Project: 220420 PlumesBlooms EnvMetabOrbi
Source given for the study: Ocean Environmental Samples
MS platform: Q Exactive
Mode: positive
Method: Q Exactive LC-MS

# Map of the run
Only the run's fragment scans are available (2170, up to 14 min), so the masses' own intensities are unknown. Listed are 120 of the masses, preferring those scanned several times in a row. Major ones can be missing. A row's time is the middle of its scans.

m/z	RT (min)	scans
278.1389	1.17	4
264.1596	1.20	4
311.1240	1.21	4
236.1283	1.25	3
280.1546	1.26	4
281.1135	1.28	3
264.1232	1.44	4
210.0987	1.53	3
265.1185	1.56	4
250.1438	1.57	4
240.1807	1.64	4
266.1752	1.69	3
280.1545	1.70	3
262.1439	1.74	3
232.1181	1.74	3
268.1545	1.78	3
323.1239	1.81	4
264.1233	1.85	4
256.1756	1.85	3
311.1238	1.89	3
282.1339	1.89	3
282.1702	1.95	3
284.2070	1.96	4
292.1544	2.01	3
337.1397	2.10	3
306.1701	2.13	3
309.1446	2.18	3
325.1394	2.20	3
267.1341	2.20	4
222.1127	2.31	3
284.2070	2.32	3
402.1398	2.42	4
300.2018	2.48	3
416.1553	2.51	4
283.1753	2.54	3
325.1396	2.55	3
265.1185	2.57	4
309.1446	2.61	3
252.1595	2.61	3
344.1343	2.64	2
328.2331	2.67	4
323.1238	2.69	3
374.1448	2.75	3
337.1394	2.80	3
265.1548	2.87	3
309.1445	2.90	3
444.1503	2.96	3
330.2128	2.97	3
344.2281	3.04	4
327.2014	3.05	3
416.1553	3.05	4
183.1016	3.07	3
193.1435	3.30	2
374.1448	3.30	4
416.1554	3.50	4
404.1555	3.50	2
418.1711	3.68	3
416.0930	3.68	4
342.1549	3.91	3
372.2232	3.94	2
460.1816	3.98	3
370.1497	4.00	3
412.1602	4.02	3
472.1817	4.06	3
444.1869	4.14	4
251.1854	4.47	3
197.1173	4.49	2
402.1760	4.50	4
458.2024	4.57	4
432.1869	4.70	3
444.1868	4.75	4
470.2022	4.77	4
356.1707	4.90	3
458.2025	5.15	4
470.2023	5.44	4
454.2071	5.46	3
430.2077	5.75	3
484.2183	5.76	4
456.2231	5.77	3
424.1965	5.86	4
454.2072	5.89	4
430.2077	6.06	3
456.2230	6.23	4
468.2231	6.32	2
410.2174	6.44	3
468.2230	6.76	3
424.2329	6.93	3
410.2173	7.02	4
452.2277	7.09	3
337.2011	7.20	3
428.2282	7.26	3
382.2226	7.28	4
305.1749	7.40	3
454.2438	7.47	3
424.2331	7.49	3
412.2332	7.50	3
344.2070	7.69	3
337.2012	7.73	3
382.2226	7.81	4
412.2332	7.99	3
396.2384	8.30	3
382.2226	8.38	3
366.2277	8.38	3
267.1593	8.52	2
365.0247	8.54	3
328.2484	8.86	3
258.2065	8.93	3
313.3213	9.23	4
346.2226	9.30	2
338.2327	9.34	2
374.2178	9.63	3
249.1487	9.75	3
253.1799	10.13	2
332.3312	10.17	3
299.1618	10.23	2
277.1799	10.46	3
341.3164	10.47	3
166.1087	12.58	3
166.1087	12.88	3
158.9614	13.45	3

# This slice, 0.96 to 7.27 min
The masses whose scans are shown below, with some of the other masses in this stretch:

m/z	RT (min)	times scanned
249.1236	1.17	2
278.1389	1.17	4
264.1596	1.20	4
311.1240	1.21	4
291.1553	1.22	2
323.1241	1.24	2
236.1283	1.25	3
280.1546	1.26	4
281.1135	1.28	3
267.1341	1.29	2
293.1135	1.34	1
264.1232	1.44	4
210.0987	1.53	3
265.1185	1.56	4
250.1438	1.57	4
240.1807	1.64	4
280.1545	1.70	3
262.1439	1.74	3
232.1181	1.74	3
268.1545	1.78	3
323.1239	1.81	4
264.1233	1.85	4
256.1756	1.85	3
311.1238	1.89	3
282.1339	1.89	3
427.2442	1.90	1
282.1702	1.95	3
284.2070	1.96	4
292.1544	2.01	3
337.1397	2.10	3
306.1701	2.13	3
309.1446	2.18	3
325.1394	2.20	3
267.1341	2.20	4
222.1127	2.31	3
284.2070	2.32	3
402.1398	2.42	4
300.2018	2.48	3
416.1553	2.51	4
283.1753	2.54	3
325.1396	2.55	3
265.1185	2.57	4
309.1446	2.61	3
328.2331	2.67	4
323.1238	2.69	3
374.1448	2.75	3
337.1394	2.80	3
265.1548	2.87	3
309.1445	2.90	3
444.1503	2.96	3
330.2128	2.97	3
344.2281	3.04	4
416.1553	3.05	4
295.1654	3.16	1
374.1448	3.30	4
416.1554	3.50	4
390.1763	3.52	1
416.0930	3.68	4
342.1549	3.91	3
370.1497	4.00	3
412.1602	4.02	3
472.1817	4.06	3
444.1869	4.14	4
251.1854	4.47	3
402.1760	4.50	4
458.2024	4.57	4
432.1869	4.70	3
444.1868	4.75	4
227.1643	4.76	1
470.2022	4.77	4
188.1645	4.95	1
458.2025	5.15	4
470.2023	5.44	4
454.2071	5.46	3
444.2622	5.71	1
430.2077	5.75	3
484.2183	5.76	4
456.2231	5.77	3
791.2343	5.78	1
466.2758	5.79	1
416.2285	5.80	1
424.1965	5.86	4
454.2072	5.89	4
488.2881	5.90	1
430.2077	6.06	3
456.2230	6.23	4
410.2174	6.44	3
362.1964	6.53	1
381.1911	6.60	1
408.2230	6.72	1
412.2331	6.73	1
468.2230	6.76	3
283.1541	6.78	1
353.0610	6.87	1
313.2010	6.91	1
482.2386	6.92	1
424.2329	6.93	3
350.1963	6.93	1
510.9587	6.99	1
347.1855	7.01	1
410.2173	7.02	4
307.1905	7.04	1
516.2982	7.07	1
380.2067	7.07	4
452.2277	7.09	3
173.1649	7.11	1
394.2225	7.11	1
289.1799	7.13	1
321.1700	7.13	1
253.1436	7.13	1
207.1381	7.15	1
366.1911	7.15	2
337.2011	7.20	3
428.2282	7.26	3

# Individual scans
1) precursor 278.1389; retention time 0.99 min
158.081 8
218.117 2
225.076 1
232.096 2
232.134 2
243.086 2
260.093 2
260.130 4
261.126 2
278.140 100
The ion is C15H20NO4+.
Fragment ions: 278.140 C15H20NO4+ precursor | 232.134 C14H18NO2+ | 232.096 C13H14NO3+ | 218.117 C13H16NO2+ | 158.081 C7H12NO3+

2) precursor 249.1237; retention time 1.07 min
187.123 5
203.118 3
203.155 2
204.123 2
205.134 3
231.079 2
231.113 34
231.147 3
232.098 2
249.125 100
The ion is C13H17N2O3+.
Fragment ions: 249.125 C13H17N2O3+ precursor | 232.098 C13H14NO3+ | 231.113 C13H15N2O2+ | 205.134 C12H17N2O+ | 203.118 C12H15N2O+ | 187.123 C12H15N2+

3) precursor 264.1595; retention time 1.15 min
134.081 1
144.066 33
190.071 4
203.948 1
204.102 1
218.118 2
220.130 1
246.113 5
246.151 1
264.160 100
The ion is C15H22NO3+.
Fragment ions: 264.160 C15H22NO3+ precursor | 218.118 C13H16NO2+ | 144.066 C6H10NO3+

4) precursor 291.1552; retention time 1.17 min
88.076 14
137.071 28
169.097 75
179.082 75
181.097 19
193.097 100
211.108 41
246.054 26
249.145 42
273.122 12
C12H23N2O6+; most likely C12H22N2O6 as [M+H]+. No structure assigned.
Fragment ions: 249.145 C10H21N2O5+ | 211.108 C10H15N2O3+ | 193.097 C10H13N2O2+ | 181.097 C9H13N2O2+ | 179.082 C9H11N2O2+ | 169.097 C8H13N2O2+ | 137.071 C7H9N2O+ | 88.076 C4H10NO+

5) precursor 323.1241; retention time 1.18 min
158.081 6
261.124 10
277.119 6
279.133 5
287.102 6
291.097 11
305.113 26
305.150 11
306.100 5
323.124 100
The ion is C15H19N2O6+.
Fragment ions: 323.124 C15H19N2O6+ precursor | 305.113 C15H17N2O5+ | 291.097 C14H15N2O5+ | 279.133 C14H19N2O4+ | 277.119 C14H17N2O4+ | 261.124 C14H17N2O3+ | 158.081 C7H12NO3+

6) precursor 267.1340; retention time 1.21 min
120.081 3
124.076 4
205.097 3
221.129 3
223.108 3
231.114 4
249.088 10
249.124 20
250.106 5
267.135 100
The ion is C13H19N2O4+.
Fragment ions: 267.135 C13H19N2O4+ precursor | 249.124 C13H17N2O3+ | 231.114 C13H15N2O2+ | 223.108 C11H15N2O3+ | 221.129 C12H17N2O2+ | 205.097 C11H13N2O2+ | 124.076 C7H10NO+ | 120.081 C8H10N+

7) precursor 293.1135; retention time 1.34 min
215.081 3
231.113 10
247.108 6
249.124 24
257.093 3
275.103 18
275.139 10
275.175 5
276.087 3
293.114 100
The ion is C14H17N2O5+.
Fragment ions: 293.114 C14H17N2O5+ precursor | 276.087 C14H14NO5+ | 275.103 C14H15N2O4+ | 257.093 C14H13N2O3+ | 249.124 C13H17N2O3+ | 247.108 C13H15N2O3+ | 231.113 C13H15N2O2+ | 215.081 C12H11N2O2+

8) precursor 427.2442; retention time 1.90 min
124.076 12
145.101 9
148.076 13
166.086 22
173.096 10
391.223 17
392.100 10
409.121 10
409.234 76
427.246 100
C21H35N2O7+; most likely C21H34N2O7 as [M+H]+. No structure assigned.
Fragment ions: 427.246 C21H35N2O7+ precursor | 409.234 C21H33N2O6+ | 391.223 C21H31N2O5+ | 173.096 C12H13O+ | 166.086 C9H12NO2+ | 148.076 C9H10NO+ | 145.101 C11H13+ | 124.076 C7H10NO+

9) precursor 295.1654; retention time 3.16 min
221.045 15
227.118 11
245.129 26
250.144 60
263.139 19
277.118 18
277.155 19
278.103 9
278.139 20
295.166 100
Formula only (level 4): C15H22N2O4, [M+H]+.
Fragment ions: 295.166 C15H23N2O4+ precursor | 278.139 C15H20NO4+ | 277.155 C15H21N2O3+ | 263.139 C14H19N2O3+ | 250.144 C14H20NO3+ | 245.129 C14H17N2O2+ | 227.118 C14H15N2O+

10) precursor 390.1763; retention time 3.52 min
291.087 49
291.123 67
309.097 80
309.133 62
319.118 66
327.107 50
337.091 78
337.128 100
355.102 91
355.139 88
C17H28NO9+; most likely C17H24O9 as [M+NH4]+. No structure assigned.
Fragment ions: 355.139 C17H23O8+ | 337.128 C17H21O7+ | 327.107 C15H19O8+ | 319.118 C17H19O6+ | 309.133 C16H21O6+ | 309.097 C15H17O7+ | 291.123 C16H19O5+ | 291.087 C15H15O6+

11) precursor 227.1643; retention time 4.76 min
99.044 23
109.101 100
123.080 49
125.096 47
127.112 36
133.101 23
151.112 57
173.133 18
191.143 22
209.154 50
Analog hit: 7-methylidene-10-oxo-4-propan-2-ylundec-5-enoic acid | C=C(C=CC(CCC(=O)O)C(C)C)CCC(C)=O | [M+H]+ | delta -26.0157 | -C2H2. Likely C13H22O3, observed as [M+H]+. Treat the relationship as a lead only.
Fragment ions: 209.154 C13H21O2+ | 191.143 C13H19O+ | 173.133 C13H17+ | 151.112 C10H15O+ | 133.101 C10H13+ | 127.112 C8H15O+ | 123.080 C8H11O+ | 109.101 C8H13+ | 99.044 C5H7O2+

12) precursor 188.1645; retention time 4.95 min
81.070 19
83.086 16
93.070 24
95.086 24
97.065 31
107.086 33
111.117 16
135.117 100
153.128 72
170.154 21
The ion is C10H22NO2+.
Fragment ions: 170.154 C10H20NO+ | 153.128 C10H17O+ | 135.117 C10H15+ | 111.117 C8H15+ | 107.086 C8H11+ | 97.065 C6H9O+ | 95.086 C7H11+ | 93.070 C7H9+ | 83.086 C6H11+ | 81.070 C6H9+

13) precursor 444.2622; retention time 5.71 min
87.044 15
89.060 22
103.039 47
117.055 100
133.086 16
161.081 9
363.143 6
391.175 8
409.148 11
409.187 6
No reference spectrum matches. No formula scored well. By mass alone: 161.081 C7H13O4+, 133.086 C6H13O3+, 117.055 C5H9O3+, 103.039 C4H7O3+, 89.060 C4H9O2+, 87.044 C4H7O2+. Possible markers: 133.086 (polyethylene glycol unit), 89.060 (polyethylene glycol unit).

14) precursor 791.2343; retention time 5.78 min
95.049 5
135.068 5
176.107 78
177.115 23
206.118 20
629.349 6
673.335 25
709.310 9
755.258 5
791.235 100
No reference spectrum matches. No formula scored well. By mass alone: 95.049 C6H7O+.

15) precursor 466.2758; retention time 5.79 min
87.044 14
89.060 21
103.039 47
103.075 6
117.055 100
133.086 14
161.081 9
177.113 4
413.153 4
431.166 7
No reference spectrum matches. Ranked ion formulas (unconfirmed): C20H40N3O9+ 0.11. By mass alone: 161.081 C7H13O4+, 133.086 C6H13O3+, 117.055 C5H9O3+, 103.075 C5H11O2+, 103.039 C4H7O3+, 89.060 C4H9O2+, 87.044 C4H7O2+. Possible markers: 89.060 (polyethylene glycol unit).

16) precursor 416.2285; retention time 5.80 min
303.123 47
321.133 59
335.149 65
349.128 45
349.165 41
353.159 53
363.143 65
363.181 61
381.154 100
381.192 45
The ion is C20H34NO8+.
Fragment ions: 363.181 C20H27O6+ | 353.159 C18H25O7+ | 349.165 C19H25O6+ | 335.149 C18H23O6+ | 321.133 C17H21O6+ | 303.123 C17H19O5+

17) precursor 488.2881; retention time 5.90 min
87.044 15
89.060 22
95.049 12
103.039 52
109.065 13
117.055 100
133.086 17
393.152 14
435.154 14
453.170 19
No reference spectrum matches. No formula scored well. By mass alone: 133.086 C6H13O3+, 117.055 C5H9O3+, 109.065 C7H9O+, 103.039 C4H7O3+, 95.049 C6H7O+, 89.060 C4H9O2+, 87.044 C4H7O2+. Possible markers: 133.086 (polyethylene glycol unit), 89.060 (polyethylene glycol unit).

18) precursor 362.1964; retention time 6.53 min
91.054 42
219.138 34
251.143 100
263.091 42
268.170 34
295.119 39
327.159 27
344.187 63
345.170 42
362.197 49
The ion is C20H28NO5+.
Fragment ions: 362.197 C20H28NO5+ precursor | 345.170 C20H25O5+ | 344.187 C20H26NO4+ | 327.159 C20H23O4+ | 268.170 C18H22NO+ | 263.091 C14H15O5+ | 251.143 C18H19O+ | 219.138 C14H19O2+ | 91.054 C7H7+

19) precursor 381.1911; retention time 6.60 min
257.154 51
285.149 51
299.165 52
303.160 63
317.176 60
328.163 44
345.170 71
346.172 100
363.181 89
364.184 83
C20H29O7+; most likely C20H28O7 as [M+H]+. No structure assigned.
Fragment ions: 363.181 C20H27O6+ | 345.170 C20H25O5+ | 317.176 C19H25O4+ | 303.160 C18H23O4+ | 299.165 C19H23O3+ | 285.149 C18H21O3+ | 257.154 C17H21O2+

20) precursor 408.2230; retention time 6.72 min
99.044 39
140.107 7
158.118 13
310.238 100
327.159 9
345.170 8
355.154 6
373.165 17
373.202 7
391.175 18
The ion is C18H34NO9+. A better scan would help confirm this.

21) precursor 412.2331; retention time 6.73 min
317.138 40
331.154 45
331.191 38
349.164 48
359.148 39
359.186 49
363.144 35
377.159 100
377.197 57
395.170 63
C21H34NO7+; most likely C21H30O7 as [M+NH4]+. No structure assigned.
Fragment ions: 377.197 C21H29O6+ | 359.186 C21H27O5+ | 349.164 C19H25O6+ | 331.191 C20H27O4+ | 331.154 C19H23O5+ | 317.138 C18H21O5+

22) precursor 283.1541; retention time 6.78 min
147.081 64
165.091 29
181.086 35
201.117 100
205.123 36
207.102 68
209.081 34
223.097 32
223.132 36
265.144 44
C15H23O5+; most likely C15H22O5 as [M+H]+. No structure assigned.
Fragment ions: 265.144 C15H21O4+ | 223.132 C13H19O3+ | 223.097 C12H15O4+ | 209.081 C11H13O4+ | 207.102 C12H15O3+ | 205.123 C13H17O2+ | 181.086 C10H13O3+ | 165.091 C10H13O2+ | 147.081 C10H11O+

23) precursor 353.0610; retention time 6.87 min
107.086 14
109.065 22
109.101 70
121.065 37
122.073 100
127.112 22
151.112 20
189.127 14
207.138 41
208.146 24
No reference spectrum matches. No formula scored well. By mass alone: 151.112 C10H15O+, 127.112 C8H15O+, 121.065 C8H9O+, 109.101 C8H13+, 109.065 C7H9O+, 107.086 C8H11+.

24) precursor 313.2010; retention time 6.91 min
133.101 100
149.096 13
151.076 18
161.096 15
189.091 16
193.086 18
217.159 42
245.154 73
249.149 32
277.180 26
The ion is C17H29O5+.
Fragment ions: 277.180 C17H25O3+ | 249.149 C15H21O3+ | 245.154 C16H21O2+ | 217.159 C15H21O+ | 161.096 C11H13O+ | 151.076 C9H11O2+ | 149.096 C10H13O+ | 133.101 C10H13+

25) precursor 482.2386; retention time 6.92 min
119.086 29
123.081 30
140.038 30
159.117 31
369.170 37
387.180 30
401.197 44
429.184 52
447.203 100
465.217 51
The ion is C24H36NO9+.
Fragment ions: 447.203 C24H31O8+ | 401.197 C23H29O6+ | 387.180 C22H27O6+ | 369.170 C22H25O5+ | 159.117 C12H15+ | 123.081 C8H11O+ | 119.086 C9H11+

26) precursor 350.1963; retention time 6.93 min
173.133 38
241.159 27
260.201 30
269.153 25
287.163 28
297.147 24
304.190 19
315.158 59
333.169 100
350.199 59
The ion is C19H28NO5+.
Fragment ions: 350.199 C19H28NO5+ precursor | 333.169 C19H25O5+ | 304.190 C18H26NO3+ | 260.201 C17H26NO+ | 241.159 C17H21O+ | 173.133 C13H17+

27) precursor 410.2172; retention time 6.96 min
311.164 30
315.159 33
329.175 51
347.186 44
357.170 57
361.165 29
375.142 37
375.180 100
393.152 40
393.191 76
C21H32NO7+; most likely C21H28O7 as [M+NH4]+. No structure assigned.
Fragment ions: 393.191 C21H29O7+ | 375.180 C21H27O6+ | 361.165 C20H25O6+ | 357.170 C21H25O5+ | 347.186 C20H27O5+ | 329.175 C20H25O4+ | 315.159 C19H23O4+ | 311.164 C20H23O3+

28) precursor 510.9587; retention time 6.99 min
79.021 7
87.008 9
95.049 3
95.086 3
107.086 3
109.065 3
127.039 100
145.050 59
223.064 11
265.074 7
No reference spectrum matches. No formula scored well. By mass alone: 145.050 C6H9O4+, 127.039 C6H7O3+, 87.008 C3H3O3+.

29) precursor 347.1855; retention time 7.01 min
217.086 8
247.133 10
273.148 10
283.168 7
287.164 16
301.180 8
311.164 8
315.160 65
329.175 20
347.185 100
The ion is C20H27O5+.
Fragment ions: 347.185 C20H27O5+ precursor | 329.175 C20H25O4+ | 315.160 C19H23O4+ | 311.164 C20H23O3+ | 301.180 C19H25O3+ | 287.164 C18H23O3+ | 273.148 C17H21O3+ | 247.133 C15H19O3+ | 217.086 C13H13O3+

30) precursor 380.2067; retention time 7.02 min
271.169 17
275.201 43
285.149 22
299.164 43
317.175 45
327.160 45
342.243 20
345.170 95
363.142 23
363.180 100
C20H30NO6+; most likely C20H26O6 as [M+NH4]+. No structure assigned.
Fragment ions: 363.180 C20H27O6+ | 345.170 C20H25O5+ | 327.160 C20H23O4+ | 317.175 C19H25O4+ | 299.164 C19H23O3+ | 285.149 C18H21O3+ | 275.201 C18H27O2+ | 271.169 C18H23O2+

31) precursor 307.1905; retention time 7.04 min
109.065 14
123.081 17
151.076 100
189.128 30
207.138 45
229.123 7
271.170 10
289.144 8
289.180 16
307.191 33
The ion is C18H27O4+.
Fragment ions: 307.191 C18H27O4+ precursor | 289.180 C18H25O3+ | 271.170 C18H23O2+ | 229.123 C15H17O2+ | 207.138 C13H19O2+ | 189.128 C13H17O+ | 151.076 C9H11O2+ | 123.081 C8H11O+ | 109.065 C7H9O+

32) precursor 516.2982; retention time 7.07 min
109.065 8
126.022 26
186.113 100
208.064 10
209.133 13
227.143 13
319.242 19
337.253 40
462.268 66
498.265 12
Tentatively Taurocholic acid, CC(CCC(=O)NCCS(=O)(=O)O)C1CCC2C3C(O)CC4CC(O)CCC4(C)C3CC(O)C12C or a related isomer (C26H45NO7S, [M+H]+). Likely class: Steroids and steroid derivatives.
Fragment ions: 498.265 C26H42O7S+• | 462.268 C26H40NO4S+ | 337.253 C24H33O+ | 319.242 C24H31+ | 227.143 C16H19O+ | 209.133 C16H17+ | 208.064 C7H14NO4S+ | 186.113 C9H16NO3+ | 126.022 C2H8NO3S+ | 109.065 C7H9O+

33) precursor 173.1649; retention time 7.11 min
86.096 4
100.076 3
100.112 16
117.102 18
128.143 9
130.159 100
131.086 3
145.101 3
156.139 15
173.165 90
C9H21N2O+; most likely C9H20N2O as [M+H]+. No structure assigned. Likely class: Organic carbonic acids and derivatives.
Fragment ions: 173.165 C9H21N2O+ precursor | 156.139 C9H18NO+ | 130.159 C8H20N+ | 128.143 C8H18N+ | 117.102 C5H13N2O+ | 100.112 C6H14N+ | 86.096 C5H12N+
Structure candidates for C9H20N2O [M+H]+, most likely first: 0.46 1,1-dibutylurea, CCCCN(CCCC)C(N)=O | 0.54 not listed

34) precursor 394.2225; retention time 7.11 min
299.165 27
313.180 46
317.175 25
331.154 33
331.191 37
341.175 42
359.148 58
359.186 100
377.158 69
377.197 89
C21H32NO6+; most likely C21H28O6 as [M+NH4]+. No structure assigned.
Fragment ions: 377.197 C21H29O6+ | 359.186 C21H27O5+ | 341.175 C21H25O4+ | 331.191 C20H27O4+ | 331.154 C19H23O5+ | 317.175 C19H25O4+ | 313.180 C20H25O3+ | 299.165 C19H23O3+

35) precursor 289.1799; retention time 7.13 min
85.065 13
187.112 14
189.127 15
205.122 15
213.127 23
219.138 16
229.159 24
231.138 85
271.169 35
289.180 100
The ion is C18H25O3+.
Fragment ions: 289.180 C18H25O3+ precursor | 271.169 C18H23O2+ | 231.138 C15H19O2+ | 229.159 C16H21O+ | 219.138 C14H19O2+ | 213.127 C15H17O+ | 205.122 C13H17O2+ | 189.127 C13H17O+ | 187.112 C13H15O+ | 85.065 C5H9O+

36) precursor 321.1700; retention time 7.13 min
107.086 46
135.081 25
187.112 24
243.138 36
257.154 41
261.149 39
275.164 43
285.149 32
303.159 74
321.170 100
The ion is C18H25O5+.
Fragment ions: 321.170 C18H25O5+ precursor | 303.159 C18H23O4+ | 285.149 C18H21O3+ | 275.164 C17H23O3+ | 261.149 C16H21O3+ | 257.154 C17H21O2+ | 243.138 C16H19O2+ | 187.112 C13H15O+ | 135.081 C9H11O+ | 107.086 C8H11+

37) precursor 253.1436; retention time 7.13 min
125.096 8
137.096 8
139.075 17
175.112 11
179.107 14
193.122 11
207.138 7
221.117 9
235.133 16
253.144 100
The ion is C14H21O4+.
Fragment ions: 253.144 C14H21O4+ precursor | 235.133 C14H19O3+ | 221.117 C13H17O3+ | 207.138 C13H19O2+ | 193.122 C12H17O2+ | 179.107 C11H15O2+ | 175.112 C12H15O+ | 139.075 C8H11O2+ | 137.096 C9H13O+ | 125.096 C8H13O+

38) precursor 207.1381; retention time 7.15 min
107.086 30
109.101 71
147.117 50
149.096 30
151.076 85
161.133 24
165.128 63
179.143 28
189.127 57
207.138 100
The ion is C13H19O2+.
Fragment ions: 207.138 C13H19O2+ precursor | 189.127 C13H17O+ | 179.143 C12H19O+ | 165.128 C11H17O+ | 161.133 C12H17+ | 151.076 C9H11O2+ | 149.096 C10H13O+ | 147.117 C11H15+ | 109.101 C8H13+ | 107.086 C8H11+

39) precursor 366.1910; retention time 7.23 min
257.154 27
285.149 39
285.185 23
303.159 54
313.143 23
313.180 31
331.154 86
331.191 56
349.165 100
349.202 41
C19H28NO6+; most likely C19H24O6 as [M+NH4]+. No structure assigned.
Fragment ions: 349.165 C19H25O6+ | 331.154 C19H23O5+ | 313.143 C19H21O4+ | 303.159 C18H23O4+ | 285.149 C18H21O3+ | 257.154 C17H21O2+

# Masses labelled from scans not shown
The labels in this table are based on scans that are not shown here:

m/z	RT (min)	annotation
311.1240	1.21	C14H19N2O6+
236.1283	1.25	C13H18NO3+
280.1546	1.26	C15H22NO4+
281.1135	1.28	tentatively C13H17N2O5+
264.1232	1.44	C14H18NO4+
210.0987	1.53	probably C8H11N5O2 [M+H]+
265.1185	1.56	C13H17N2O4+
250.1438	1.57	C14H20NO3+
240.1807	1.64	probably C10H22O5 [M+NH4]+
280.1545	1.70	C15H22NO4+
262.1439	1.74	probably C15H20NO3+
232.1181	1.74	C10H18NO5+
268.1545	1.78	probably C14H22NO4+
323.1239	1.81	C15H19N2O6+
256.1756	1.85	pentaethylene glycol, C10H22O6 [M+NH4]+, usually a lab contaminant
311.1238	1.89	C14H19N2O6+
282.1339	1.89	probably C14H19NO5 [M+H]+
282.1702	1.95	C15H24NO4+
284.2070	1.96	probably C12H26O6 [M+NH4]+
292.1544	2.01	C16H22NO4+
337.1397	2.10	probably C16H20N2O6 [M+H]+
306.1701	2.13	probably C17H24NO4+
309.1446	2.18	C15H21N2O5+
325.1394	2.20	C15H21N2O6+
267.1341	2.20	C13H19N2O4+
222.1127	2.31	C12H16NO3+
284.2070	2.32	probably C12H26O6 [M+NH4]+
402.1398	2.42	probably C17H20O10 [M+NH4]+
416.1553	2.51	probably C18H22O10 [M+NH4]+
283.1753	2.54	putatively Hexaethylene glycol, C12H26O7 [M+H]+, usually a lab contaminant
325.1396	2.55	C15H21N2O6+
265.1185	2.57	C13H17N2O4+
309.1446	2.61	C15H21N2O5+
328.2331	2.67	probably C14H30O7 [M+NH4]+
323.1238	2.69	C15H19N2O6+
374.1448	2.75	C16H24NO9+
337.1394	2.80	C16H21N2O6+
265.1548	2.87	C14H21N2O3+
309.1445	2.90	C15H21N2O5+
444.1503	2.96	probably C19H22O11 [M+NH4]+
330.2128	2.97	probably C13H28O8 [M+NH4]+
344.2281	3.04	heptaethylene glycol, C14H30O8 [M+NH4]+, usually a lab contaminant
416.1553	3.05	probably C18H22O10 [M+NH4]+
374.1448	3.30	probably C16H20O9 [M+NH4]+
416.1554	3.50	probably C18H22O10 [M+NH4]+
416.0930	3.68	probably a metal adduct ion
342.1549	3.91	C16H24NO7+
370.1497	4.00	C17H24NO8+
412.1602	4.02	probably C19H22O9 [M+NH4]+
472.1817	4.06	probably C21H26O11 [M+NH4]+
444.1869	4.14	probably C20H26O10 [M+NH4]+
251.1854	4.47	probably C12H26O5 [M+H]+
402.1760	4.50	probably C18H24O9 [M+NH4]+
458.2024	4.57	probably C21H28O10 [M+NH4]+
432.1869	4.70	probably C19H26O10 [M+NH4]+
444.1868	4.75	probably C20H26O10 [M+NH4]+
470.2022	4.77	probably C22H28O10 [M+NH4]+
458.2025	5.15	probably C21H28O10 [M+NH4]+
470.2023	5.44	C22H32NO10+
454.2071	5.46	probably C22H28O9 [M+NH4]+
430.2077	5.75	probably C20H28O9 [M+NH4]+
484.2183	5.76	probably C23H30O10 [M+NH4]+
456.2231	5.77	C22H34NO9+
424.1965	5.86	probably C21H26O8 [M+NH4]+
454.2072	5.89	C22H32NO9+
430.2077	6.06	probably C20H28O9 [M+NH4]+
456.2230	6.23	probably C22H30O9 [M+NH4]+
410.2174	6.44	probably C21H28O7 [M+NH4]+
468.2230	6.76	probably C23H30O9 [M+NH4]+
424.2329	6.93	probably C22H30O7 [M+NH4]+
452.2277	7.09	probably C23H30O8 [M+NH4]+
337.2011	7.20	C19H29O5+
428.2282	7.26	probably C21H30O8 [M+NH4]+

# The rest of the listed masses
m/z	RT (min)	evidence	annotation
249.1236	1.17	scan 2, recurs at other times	C13H17N2O3+ (perhaps background, or a peak's tail)
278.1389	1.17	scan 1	C15H20NO4+
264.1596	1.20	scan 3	C15H22NO3+
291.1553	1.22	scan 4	probably C12H22N2O6 [M+H]+
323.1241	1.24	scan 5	C15H19N2O6+
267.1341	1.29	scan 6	C13H19N2O4+
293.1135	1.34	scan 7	C14H17N2O5+
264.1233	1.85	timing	probably [M+H-H2O]+ of the molecule that gives 282.1339 (C14H19NO5)
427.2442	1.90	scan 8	probably C21H34N2O7 [M+H]+
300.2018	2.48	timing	probably [M+NH4]+ of the molecule that gives 283.1753 (putatively Hexaethylene glycol), usually a lab contaminant
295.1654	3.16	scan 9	probably C15H22N2O4 [M+H]+
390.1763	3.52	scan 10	probably C17H24O9 [M+NH4]+
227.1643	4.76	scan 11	probably C13H22O3 [M+H]+
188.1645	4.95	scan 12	C10H22NO2+
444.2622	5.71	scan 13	unlabelled
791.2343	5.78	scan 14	unlabelled
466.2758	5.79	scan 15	unlabelled
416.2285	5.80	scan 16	C20H34NO8+
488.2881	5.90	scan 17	unlabelled
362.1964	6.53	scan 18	C20H28NO5+
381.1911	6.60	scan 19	probably C20H28O7 [M+H]+
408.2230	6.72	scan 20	probably C18H34NO9+
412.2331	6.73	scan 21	probably C21H30O7 [M+NH4]+
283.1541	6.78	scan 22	probably C15H22O5 [M+H]+
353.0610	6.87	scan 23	unlabelled
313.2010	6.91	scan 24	C17H29O5+
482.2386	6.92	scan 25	C24H36NO9+
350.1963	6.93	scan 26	C19H28NO5+
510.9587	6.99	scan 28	unlabelled
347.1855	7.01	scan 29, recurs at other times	C20H27O5+ (perhaps background, or a peak's tail)
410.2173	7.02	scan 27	probably C21H28O7 [M+NH4]+
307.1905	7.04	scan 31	C18H27O4+
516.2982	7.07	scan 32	tentatively Taurocholic acid or an isomer, C26H45NO7S [M+H]+
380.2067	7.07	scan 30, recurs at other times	probably C20H26O6 [M+NH4]+ (perhaps background, or a peak's tail)
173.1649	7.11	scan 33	probably C9H20N2O [M+H]+
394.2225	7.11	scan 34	probably C21H28O6 [M+NH4]+
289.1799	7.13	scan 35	C18H25O3+
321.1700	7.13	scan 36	C18H25O5+
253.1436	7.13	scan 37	C14H21O4+
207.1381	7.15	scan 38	C13H19O2+
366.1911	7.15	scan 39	probably C19H24O6 [M+NH4]+

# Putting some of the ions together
- At 1.89 min, 2 masses probably come from one molecule, C14H19NO5: 282.1339 [M+H]+ and 264.1233 [M+H-H2O]+.
- At 2.54 min, 2 masses probably come from one molecule, putatively Hexaethylene glycol (C12H26O7), usually a lab contaminant: 283.1753 [M+H]+ and 300.2018 [M+NH4]+.